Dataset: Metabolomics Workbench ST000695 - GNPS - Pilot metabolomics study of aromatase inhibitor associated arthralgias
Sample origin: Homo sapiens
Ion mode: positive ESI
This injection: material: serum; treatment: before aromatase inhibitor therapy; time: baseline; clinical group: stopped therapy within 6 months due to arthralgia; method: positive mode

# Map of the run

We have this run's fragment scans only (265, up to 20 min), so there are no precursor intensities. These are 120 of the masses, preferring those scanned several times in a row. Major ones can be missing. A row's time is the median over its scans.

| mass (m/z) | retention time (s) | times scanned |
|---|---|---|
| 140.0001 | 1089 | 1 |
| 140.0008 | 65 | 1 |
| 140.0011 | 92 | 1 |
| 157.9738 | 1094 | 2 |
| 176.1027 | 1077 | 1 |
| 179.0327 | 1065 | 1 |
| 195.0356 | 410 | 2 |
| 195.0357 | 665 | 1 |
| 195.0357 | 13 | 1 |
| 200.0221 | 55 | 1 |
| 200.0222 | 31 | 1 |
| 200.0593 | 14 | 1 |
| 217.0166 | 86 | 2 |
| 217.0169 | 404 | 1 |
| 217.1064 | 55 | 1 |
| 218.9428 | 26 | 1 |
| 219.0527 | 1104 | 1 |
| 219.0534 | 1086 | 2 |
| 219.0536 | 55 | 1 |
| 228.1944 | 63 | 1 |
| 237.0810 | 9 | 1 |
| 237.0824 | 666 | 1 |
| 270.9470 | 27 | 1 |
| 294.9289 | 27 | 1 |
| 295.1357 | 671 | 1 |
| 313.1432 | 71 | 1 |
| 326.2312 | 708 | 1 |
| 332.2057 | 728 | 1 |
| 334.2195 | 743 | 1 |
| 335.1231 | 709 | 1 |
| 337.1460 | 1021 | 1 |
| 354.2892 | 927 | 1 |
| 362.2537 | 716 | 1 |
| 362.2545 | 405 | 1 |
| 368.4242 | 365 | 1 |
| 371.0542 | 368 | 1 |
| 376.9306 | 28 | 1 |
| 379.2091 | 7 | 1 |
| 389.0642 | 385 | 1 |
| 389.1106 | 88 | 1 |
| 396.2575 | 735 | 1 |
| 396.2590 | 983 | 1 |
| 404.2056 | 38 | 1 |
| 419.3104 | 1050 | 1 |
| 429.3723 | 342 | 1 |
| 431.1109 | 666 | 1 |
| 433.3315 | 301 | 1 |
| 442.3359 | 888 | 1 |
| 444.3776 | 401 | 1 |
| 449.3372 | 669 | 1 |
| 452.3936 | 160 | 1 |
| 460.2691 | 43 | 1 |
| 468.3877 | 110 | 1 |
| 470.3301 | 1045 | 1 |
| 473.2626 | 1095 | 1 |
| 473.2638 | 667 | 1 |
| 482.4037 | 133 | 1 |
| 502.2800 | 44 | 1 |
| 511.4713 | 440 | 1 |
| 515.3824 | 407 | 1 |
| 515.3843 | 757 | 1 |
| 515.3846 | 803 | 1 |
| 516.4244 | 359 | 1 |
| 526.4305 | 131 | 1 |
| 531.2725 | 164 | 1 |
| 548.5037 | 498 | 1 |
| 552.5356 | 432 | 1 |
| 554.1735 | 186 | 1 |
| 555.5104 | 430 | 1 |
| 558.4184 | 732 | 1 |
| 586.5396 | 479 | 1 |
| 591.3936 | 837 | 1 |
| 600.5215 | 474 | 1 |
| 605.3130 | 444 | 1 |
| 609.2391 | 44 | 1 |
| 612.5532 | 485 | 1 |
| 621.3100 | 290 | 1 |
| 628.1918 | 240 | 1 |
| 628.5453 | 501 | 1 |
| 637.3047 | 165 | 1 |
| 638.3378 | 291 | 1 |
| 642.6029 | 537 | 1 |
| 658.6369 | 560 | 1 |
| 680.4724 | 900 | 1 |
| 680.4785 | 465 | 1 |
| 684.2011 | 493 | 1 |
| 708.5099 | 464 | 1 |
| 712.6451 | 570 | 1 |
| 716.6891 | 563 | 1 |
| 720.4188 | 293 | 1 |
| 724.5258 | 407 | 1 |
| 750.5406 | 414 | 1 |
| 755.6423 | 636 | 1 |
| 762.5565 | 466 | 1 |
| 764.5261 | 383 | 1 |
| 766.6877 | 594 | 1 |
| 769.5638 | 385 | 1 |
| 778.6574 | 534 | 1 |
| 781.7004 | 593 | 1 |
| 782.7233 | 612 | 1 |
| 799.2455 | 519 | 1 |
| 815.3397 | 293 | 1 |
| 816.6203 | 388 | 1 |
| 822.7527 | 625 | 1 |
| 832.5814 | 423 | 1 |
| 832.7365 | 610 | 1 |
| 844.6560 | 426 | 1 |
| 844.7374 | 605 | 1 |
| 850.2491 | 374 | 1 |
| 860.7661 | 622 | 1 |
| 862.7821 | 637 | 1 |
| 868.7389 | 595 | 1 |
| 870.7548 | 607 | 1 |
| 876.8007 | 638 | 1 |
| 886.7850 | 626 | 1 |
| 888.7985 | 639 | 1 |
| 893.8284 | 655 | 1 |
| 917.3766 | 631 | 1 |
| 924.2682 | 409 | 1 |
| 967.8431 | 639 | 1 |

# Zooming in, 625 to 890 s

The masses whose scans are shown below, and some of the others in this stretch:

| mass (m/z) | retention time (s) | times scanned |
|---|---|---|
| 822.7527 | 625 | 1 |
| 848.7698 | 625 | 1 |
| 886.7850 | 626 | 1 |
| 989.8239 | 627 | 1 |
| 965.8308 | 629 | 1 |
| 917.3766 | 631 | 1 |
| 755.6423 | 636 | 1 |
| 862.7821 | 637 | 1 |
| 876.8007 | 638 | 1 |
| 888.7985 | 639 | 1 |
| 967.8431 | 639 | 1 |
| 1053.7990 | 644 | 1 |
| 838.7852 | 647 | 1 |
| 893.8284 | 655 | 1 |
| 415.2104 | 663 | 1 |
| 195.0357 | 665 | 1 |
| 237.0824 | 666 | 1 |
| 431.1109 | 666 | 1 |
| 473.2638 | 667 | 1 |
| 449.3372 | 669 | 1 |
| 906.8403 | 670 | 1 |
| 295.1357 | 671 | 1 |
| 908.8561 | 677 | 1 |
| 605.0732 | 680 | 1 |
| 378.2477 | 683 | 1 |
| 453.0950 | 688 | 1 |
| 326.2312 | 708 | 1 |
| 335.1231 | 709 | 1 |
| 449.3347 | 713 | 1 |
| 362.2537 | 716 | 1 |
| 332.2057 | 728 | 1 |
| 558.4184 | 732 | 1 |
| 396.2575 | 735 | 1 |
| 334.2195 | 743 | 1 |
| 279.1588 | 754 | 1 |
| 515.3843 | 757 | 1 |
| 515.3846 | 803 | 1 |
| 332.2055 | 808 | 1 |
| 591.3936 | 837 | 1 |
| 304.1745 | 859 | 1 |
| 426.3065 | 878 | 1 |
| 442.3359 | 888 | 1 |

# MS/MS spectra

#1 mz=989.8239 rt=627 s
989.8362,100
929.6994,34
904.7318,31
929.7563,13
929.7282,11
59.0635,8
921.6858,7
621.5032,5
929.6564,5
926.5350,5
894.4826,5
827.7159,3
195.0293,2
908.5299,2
Ion formula probably C63H109N2O6+. Another ion of the same compound would help confirm this.

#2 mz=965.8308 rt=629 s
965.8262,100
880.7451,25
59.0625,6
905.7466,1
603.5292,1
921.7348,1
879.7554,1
Ion formula probably C61H109N2O6+. Another ion of the same compound would help confirm this. Confidence 0.72.
Peaks:
880.7451: C56H98NO6+ (C5H11N lost)
965.8262: precursor

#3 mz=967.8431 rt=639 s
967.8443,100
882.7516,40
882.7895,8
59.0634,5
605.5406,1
Ion formula probably C61H111N2O6+. Another ion of the same compound would help confirm this. Confidence 0.71.
Peaks:
882.7516: C56H100NO6+ (C5H11N lost)
882.7895: C57H104NO5+ (C4H7NO lost)
967.8443: precursor

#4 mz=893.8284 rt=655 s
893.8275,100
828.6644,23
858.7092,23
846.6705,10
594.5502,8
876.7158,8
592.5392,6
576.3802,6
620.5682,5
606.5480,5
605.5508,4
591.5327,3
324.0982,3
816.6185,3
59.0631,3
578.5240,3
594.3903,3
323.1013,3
Ion formula probably C56H110NO6+. The selected precursor is its M+1 isotope peak.

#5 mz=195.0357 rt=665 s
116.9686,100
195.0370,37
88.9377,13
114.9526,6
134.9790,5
Reads as inorganic or metal-containing ion. Confidence 0.80.

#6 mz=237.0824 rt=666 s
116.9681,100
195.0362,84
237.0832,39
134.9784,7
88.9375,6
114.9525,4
Reads as inorganic or metal-containing ion. Confidence 0.93.

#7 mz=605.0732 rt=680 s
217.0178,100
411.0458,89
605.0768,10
Ranked ion formulas (unconfirmed): C19H26O20P+ 0.13.

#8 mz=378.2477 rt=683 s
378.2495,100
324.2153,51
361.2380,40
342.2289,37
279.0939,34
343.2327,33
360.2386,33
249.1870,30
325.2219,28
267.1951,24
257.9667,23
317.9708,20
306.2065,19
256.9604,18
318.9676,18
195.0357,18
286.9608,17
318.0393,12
Ion formula probably C18H36NO7+.

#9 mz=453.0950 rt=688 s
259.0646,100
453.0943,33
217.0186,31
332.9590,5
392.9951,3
Ranked ion formulas (unconfirmed): C19H21N2O9S+ 0.21.

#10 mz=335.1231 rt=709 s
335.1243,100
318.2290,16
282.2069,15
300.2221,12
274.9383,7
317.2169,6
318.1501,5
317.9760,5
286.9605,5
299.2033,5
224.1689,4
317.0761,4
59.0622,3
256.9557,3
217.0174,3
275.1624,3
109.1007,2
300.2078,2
Composition C19H20NaO4+; not identified further. Another ion of the same compound would help confirm this.

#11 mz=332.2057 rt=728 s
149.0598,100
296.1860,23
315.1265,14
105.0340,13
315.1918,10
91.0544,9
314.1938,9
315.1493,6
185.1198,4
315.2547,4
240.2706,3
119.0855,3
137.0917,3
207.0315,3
Neutral losses: 2 H2O to 296.1860. Low-mass fragments fit 91.0544 C7H7+.

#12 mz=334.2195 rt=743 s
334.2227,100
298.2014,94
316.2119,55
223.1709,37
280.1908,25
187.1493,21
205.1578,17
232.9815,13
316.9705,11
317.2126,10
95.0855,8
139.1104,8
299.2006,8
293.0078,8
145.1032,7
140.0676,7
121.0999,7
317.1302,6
Ranked ion formulas (unconfirmed): C16H32NO6+ 0.76. Top candidate: [M+H]+ of C16H31NO6. Assuming C16H32NO6+: fragment formulas: 316.2119 C16H30NO5+, 298.2014 C16H28NO4+, 280.1908 C16H26NO3+, 223.1709 C14H23O2+, 205.1578 C14H21O+, 187.1493 C14H19+, 95.0855 C7H11+. Neutral losses: H2O to 316.2119, 2 H2O to 298.2014, 3 H2O to 280.1908.

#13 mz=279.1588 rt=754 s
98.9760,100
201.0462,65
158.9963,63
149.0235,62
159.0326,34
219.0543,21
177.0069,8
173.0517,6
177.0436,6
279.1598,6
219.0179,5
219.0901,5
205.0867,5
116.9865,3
Probably not a sample metabolite as such: calcium adduct ion, CaC10H27N2O4+. Confidence 0.73.

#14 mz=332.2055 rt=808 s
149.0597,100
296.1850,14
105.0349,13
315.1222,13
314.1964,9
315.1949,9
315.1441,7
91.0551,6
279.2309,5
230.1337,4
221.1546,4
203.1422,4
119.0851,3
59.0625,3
Neutral losses: 2 H2O to 296.1850. Low-mass fragments fit 91.0551 C7H7+.

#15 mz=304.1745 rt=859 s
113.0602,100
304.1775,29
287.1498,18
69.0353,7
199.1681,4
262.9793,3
Ion formula probably C14H26NO6+. The call may need more than this one scan. Confidence 0.69.
Peaks:
113.0602: C6H9O2+
287.1498: C14H23O6+ (NH3 lost)
304.1775: precursor
Possible structures for C14H22O6 [M+NH4]+ (probability):
C=C(C)C(=O)OCCOCCOCCOC(=O)C(=C)C: 0.38
not listed: 0.62

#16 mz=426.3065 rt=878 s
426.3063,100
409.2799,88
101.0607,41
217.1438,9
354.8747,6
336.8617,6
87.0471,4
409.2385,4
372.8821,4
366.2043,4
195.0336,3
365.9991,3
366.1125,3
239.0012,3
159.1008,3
Ion formula probably C20H44NO8+. Confidence 0.57.
Peaks:
101.0607: C5H9O2+
217.1438: C11H21O4+
409.2799: C20H41O8+ (NH3 lost)
426.3063: precursor
Possible structures for C20H40O8 [M+NH4]+ (probability):
CC(=O)OCC(C)OCC(C)OCC(C)OCC(C)OCC(C)OCC(C)O (in silico): 0.11
not listed: 0.89

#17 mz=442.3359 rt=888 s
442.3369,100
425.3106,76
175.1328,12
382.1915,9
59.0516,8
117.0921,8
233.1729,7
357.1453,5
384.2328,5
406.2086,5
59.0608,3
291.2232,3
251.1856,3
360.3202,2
Neutral losses: NH3 to 425.3106. Low-mass fragments fit 117.0921 C6H13O2+.

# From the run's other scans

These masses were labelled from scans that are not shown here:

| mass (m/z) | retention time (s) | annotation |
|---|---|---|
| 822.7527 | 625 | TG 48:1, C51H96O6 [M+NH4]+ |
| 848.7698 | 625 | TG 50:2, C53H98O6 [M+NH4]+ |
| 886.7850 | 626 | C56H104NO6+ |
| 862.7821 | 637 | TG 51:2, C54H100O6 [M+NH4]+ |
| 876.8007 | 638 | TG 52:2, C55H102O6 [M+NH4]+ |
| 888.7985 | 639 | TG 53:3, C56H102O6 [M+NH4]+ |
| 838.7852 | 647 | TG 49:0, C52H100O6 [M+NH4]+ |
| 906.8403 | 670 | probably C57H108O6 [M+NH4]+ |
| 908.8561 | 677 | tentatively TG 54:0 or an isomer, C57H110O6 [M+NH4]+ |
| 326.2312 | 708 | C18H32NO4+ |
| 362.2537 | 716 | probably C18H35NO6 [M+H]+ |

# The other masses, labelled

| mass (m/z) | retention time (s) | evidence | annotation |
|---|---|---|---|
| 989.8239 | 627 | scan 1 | tentatively C63H109N2O6+ |
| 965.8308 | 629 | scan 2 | tentatively C61H109N2O6+ |
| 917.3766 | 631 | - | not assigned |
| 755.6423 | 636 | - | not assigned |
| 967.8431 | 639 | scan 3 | tentatively C61H111N2O6+ |
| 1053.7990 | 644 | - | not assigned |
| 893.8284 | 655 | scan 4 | perhaps an isotope peak of C56H110NO6+ |
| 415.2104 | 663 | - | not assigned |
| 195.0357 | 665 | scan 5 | probably an inorganic or metal-containing ion |
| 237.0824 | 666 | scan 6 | probably an inorganic or metal-containing ion |
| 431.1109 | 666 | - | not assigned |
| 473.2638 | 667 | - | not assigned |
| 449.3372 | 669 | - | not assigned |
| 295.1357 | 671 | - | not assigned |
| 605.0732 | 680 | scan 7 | not assigned |
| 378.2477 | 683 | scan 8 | tentatively C18H36NO7+ |
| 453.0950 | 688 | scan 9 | not assigned |
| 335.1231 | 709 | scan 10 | probably C19H20NaO4+ |
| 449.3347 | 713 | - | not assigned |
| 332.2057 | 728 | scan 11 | not assigned |
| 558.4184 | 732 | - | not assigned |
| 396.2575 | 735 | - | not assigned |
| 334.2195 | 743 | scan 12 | not assigned |
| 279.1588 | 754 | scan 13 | probably a calcium adduct ion |
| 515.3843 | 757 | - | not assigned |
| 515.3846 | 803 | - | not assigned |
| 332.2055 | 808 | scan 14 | not assigned |
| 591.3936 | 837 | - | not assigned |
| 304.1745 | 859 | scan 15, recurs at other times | tentatively C14H26NO6+ (perhaps background, or a peak's tail) |
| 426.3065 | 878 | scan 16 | tentatively C20H44NO8+ |
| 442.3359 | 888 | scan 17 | not assigned |